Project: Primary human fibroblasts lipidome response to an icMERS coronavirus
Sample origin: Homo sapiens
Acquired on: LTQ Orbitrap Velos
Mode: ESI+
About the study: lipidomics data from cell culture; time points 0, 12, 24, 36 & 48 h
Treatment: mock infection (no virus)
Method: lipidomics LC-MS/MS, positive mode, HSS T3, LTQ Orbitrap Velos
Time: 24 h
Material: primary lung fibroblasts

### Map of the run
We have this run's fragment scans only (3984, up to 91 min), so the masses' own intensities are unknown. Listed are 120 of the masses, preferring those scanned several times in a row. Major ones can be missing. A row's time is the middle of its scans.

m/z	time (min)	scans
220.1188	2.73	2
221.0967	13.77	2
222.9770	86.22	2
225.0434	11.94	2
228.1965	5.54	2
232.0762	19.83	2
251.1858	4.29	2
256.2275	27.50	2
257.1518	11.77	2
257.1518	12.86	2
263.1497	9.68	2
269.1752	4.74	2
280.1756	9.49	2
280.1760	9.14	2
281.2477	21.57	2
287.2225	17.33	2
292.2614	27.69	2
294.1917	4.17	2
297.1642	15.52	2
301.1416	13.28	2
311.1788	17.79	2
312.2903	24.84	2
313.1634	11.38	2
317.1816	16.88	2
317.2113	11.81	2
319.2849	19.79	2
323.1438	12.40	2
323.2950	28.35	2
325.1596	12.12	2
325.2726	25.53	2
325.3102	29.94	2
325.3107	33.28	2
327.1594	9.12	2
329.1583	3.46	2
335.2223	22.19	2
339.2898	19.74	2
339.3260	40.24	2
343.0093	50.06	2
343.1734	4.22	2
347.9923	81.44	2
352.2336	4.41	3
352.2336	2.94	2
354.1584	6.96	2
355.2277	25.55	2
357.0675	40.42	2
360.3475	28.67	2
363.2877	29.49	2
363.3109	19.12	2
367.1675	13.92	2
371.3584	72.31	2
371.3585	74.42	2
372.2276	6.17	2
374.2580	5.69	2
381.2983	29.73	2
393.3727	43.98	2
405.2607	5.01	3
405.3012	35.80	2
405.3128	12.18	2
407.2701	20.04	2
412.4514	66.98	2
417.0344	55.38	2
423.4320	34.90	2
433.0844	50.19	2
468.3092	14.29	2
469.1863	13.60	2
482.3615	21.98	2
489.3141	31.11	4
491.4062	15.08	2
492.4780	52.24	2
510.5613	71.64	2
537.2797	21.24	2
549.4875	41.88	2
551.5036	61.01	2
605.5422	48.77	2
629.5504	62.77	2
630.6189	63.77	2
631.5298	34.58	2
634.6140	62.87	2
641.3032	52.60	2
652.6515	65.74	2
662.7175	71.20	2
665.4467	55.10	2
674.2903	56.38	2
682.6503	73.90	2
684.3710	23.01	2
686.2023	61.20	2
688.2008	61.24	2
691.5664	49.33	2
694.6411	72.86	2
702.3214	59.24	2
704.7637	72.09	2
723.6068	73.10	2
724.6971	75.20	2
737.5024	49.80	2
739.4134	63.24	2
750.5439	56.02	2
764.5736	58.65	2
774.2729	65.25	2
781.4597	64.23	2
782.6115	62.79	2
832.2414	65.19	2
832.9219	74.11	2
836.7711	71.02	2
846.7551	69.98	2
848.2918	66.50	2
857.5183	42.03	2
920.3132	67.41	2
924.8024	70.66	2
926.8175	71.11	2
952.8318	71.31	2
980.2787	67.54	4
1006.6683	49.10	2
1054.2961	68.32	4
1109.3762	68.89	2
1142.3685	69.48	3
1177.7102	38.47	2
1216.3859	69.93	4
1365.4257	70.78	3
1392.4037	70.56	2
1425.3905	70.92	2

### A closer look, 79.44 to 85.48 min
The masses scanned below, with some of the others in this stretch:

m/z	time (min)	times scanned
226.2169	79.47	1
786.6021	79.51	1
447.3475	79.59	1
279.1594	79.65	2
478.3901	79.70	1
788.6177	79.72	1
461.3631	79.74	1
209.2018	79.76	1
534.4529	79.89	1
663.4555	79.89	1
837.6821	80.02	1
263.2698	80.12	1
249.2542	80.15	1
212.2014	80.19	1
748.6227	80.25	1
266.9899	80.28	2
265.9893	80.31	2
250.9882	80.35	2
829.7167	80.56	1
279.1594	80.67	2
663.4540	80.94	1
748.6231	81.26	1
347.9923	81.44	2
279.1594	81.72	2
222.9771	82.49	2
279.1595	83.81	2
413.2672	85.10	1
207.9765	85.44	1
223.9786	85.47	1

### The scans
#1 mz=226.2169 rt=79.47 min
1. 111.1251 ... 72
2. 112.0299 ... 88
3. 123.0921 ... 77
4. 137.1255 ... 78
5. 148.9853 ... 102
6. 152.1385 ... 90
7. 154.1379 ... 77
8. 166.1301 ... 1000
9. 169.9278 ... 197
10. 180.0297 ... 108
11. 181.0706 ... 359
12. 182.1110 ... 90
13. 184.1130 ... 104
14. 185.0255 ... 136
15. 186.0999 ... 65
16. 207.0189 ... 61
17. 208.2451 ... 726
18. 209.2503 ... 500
Best ion formula, uncertain: C14H28NO+. This scan alone may not settle the call. Much of the strong signal is not assigned to this ion.

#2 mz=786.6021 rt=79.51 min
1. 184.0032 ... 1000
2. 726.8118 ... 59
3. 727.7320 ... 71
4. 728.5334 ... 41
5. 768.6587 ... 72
Best ion formula, uncertain: C44H85NO8P+. Class: Glycerophospholipids.

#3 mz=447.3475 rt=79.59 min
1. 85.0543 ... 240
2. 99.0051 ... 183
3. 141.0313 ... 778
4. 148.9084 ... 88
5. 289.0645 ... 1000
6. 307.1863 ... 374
Best ion formula, uncertain: C28H47O4+. Much of the strong signal is not assigned to this ion.

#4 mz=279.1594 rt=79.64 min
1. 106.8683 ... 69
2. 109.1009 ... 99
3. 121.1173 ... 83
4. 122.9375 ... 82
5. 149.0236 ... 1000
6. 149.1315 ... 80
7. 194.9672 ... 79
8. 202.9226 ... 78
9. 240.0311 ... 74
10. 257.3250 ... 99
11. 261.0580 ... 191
Likely formula C16H22O4 ([M+H]+, ion C16H23O4+). Class: Benzene and substituted derivatives.
Assigned peaks:
  109.1009: C8H13+
  149.0236: C8H5O3+

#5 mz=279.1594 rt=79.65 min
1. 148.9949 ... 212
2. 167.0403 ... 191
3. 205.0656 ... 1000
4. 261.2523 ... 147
The ion is C16H23O4+. This scan alone may not settle the call. Much of the strong signal is not assigned to this ion.

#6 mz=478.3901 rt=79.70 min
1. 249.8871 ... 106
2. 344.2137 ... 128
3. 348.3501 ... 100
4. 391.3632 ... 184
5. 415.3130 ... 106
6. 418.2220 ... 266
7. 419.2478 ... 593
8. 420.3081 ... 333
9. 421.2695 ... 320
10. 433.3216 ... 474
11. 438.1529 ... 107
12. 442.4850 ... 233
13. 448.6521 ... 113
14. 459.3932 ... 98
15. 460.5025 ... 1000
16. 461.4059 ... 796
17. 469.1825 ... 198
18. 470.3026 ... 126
Best ion formula, uncertain: C29H52NO4+. Much of the strong signal is not assigned to this ion.

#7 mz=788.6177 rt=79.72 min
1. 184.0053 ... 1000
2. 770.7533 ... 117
Best ion formula, uncertain: C44H87NO8P+. This scan alone may not settle the call. Much of the strong signal is not assigned to this ion.

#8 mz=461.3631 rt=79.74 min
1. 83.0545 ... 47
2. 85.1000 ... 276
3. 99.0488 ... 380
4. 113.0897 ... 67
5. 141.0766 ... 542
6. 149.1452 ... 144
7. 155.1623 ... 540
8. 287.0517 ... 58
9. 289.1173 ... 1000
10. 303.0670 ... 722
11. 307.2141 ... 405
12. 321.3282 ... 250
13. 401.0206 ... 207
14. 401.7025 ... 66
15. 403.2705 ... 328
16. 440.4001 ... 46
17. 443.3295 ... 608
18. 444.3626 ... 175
Best ion formula, uncertain: C29H49O4+. This scan alone may not settle the call. Much of the strong signal is not assigned to this ion.

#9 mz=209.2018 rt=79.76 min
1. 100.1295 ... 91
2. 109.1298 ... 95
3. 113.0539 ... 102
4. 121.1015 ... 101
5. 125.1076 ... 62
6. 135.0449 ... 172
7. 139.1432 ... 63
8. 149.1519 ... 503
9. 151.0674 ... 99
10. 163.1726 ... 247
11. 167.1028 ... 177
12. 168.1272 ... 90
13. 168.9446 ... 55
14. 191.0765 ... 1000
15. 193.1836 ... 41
The ion is C13H25N2+. This scan alone may not settle the call. Much of the strong signal is not assigned to this ion.

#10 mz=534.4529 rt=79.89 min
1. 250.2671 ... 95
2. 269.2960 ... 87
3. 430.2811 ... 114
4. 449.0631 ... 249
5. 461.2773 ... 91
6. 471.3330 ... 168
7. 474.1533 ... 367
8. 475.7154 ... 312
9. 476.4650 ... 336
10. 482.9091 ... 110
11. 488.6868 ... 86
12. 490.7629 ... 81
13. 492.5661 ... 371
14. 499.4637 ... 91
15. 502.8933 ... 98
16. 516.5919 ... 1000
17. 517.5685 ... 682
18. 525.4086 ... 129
Best ion formula, uncertain: C33H60NO4+. This scan alone may not settle the call.

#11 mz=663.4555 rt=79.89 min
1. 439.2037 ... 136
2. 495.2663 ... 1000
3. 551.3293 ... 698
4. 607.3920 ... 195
[M+H]+ of C42H63O4P, probably Tris(2,4-di-tert-butylphenyl)phosphate, CC(C)(C)c1ccc(OP(=O)(Oc2ccc(C(C)(C)C)cc2C(C)(C)C)Oc2ccc(C(C)(C)C)cc2C(C)(C)C)c(C(C)(C)C)c1. Class: Organic phosphoric acids and derivatives.
Assigned peaks:
  439.2037: C26H32O4P+
  495.2663: C30H40O4P+
  551.3293: C34H48O4P+
  607.3920: C38H56O4P+ loss of C4H8
Structure candidates for C42H63O4P [M+H]+, most likely first:
  Tris(2,4-di-tert-butylphenyl)phosphate, CC(C)(C)c1ccc(OP(=O)(Oc2ccc(C(C)(C)C)cc2C(C)(C)C)Oc2ccc(C(C)(C)C)cc2C(C)(C)C)c(C(C)(C)C)c1: 80%
  tris(3,5-ditert-butylphenyl) phosphate, CC(C)(C)c1cc(OP(=O)(Oc2cc(C(C)(C)C)cc(C(C)(C)C)c2)Oc2cc(C(C)(C)C)cc(C(C)(C)C)c2)cc(C(C)(C)C)c1: 4%
  not listed: 16%

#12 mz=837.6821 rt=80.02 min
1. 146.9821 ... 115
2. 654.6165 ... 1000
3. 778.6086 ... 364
Likely the lipid SM 42:1;O2 (C47H95N2O6P, [M+Na]+).
Assigned peaks:
  146.9821: C2H5NaO4P+
  778.6086: C44H86NNaO6P+ loss of C3H9N

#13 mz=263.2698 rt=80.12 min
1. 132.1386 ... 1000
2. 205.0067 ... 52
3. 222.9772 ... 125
Best ion formula, uncertain: C14H35N2O2+.
Assigned peaks:
  132.1386: C7H18NO+

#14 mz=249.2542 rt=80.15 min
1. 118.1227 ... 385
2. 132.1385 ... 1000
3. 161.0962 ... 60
Low-mass fragments fit 132.1385 C7H18NO+, 118.1227 C6H16NO+.

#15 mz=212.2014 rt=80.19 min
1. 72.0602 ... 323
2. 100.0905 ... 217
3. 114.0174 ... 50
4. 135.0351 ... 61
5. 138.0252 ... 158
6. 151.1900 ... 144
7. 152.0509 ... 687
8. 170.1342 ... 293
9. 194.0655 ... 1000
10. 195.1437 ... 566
Best ion formula, uncertain: C13H26NO+. Much of the strong signal is not assigned to this ion.

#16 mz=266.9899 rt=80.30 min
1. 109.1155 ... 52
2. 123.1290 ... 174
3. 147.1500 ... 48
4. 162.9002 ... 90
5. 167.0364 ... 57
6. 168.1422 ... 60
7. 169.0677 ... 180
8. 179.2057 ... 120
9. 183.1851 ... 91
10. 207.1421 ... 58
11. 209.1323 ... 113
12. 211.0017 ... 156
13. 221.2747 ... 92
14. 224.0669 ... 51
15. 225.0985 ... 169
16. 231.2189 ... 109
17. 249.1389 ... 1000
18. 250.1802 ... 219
Likely inorganic or metal-containing ion. This scan alone may not settle the call.

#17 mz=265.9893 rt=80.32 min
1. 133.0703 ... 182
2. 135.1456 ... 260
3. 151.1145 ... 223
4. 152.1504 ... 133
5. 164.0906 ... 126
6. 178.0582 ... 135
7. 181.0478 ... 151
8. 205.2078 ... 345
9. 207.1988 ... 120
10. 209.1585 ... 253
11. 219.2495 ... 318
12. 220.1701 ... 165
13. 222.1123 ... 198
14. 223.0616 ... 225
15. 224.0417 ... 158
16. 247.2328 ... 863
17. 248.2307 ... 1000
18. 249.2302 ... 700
Likely inorganic or metal-containing ion. This scan alone may not settle the call.

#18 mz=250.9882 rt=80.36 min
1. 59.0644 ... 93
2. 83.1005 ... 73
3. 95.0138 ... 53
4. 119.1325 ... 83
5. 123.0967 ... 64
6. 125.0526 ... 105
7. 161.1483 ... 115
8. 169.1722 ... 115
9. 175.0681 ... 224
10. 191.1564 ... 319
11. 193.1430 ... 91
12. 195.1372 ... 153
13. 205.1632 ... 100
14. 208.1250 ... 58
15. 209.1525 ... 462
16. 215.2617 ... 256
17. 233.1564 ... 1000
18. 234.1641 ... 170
Likely inorganic or metal-containing ion. This scan alone may not settle the call.

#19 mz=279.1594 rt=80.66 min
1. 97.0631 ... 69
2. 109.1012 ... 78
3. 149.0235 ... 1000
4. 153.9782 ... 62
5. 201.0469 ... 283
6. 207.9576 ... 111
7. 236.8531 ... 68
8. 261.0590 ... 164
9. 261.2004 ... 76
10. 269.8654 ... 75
Likely formula C16H22O4 ([M+H]+, ion C16H23O4+). Class: Benzene and substituted derivatives.
Assigned peaks:
  109.1012: C8H13+
  149.0235: C8H5O3+

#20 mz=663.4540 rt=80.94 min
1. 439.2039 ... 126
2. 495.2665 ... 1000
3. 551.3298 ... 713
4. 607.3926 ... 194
Level 2: Tris(2,4-di-tert-butylphenyl)phosphate | C42H63O4P | [M+H]+ | c1c(C(C)(C)C)ccc(OP(=O)(Oc2ccc(C(C)(C)C)cc2C(C)(C)C)Oc2ccc(C(C)(C)C)cc2C(C)(C)C)c1C(C)(C)C A positional isomer or stereoisomer could give the same spectrum. (Organic acids and derivatives / Organic phosphoric acids and derivatives).
Assigned peaks:
  439.2039: C26H32O4P+
  495.2665: C30H40O4P+
  551.3298: C34H48O4P+
  607.3926: C38H56O4P+ loss of C4H8

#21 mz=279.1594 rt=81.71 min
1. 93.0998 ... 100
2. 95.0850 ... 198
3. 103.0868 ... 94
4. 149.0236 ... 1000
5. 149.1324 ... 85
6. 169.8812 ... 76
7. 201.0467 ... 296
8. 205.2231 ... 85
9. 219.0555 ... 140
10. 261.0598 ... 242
Likely formula C16H22O4 ([M+H]+, ion C16H23O4+). Class: Benzene and substituted derivatives.
Assigned peaks:
  95.0850: C7H11+
  149.0236: C8H5O3+
  149.1324: C11H17+
Structure candidates for C16H22O4 [M+H]+, most likely first:
  Dibutyl phthalate, CCCCOC(=O)c1ccccc1C(=O)OCCCC: 35%
  Octyl hydrogen phthalate, CCCCCCCCOC(=O)c1ccccc1C(=O)O: 4%
  Diisobutyl phthalate, CC(C)COC(=O)c1ccccc1C(=O)OCC(C)C: 4%
  not listed: 57%

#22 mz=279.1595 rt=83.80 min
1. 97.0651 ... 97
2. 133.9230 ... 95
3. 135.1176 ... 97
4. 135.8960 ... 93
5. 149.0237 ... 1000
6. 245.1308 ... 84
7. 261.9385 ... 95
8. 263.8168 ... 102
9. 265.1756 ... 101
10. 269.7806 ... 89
Likely formula C16H22O4 ([M+H]+, ion C16H23O4+). Class: Benzene and substituted derivatives.
Assigned peaks:
  97.0651: C6H9O+
  135.1176: C10H15+
  149.0237: C8H5O3+

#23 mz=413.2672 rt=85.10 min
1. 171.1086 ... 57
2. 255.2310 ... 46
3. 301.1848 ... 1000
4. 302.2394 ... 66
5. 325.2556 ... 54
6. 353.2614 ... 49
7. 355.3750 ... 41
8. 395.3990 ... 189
Best ion formula, uncertain: C24H38NaO4+. Much of the strong signal is not assigned to this ion.

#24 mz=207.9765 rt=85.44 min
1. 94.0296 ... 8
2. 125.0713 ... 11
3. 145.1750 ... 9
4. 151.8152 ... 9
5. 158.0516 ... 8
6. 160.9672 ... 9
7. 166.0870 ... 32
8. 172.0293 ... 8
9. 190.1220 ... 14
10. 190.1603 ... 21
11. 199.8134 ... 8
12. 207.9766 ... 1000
Unassigned.

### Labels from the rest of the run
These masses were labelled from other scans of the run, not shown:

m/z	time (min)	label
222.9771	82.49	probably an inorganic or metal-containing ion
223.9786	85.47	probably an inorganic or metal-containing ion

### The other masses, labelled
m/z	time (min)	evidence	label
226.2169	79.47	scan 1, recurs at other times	tentatively C14H28NO+ (the spectrum may be mixed) (perhaps background, or a peak's tail)
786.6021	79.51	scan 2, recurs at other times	tentatively C44H85NO8P+ (perhaps background, or a peak's tail)
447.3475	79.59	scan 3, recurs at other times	tentatively C28H47O4+ (the spectrum may be mixed) (perhaps background, or a peak's tail)
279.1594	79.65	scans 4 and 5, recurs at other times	probably C16H22O4 [M+H]+ (perhaps background, or a peak's tail)
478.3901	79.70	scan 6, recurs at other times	tentatively C29H52NO4+ (the spectrum may be mixed) (perhaps background, or a peak's tail)
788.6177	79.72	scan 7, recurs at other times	tentatively C44H87NO8P+ (the spectrum may be mixed) (perhaps background, or a peak's tail)
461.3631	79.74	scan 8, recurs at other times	tentatively C29H49O4+ (the spectrum may be mixed) (perhaps background, or a peak's tail)
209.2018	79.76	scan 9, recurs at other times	probably C13H25N2+ (the spectrum may be mixed) (perhaps background, or a peak's tail)
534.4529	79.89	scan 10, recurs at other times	tentatively C33H60NO4+ (perhaps background, or a peak's tail)
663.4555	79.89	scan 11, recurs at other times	likely Tris(2,4-di-tert-butylphenyl)phosphate, C42H63O4P [M+H]+, usually a lab contaminant (perhaps background, or a peak's tail)
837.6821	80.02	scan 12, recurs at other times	likely SM 42:1;O2, C47H95N2O6P [M+Na]+ (perhaps background, or a peak's tail)
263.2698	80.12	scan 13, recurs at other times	tentatively C14H35N2O2+ (perhaps background, or a peak's tail)
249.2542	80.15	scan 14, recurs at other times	not assigned (perhaps background, or a peak's tail)
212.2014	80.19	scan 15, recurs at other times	tentatively C13H26NO+ (the spectrum may be mixed) (perhaps background, or a peak's tail)
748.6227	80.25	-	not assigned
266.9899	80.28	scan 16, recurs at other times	probably an inorganic or metal-containing ion (perhaps background, or a peak's tail)
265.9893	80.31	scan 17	probably an inorganic or metal-containing ion
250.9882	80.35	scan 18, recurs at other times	probably an inorganic or metal-containing ion (perhaps background, or a peak's tail)
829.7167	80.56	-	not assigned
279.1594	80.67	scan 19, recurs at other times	probably C16H22O4 [M+H]+ (perhaps background, or a peak's tail)
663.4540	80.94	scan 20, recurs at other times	putatively Tris(2,4-di-tert-butylphenyl)phosphate, C42H63O4P [M+H]+, usually a lab contaminant (perhaps background, or a peak's tail)
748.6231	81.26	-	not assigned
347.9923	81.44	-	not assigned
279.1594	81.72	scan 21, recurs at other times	probably C16H22O4 [M+H]+ (perhaps background, or a peak's tail)
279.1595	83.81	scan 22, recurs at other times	probably C16H22O4 [M+H]+ (perhaps background, or a peak's tail)
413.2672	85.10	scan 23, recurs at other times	tentatively C24H38NaO4+ (the spectrum may be mixed) (perhaps background, or a peak's tail)
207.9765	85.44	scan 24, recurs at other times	not assigned (perhaps background, or a peak's tail)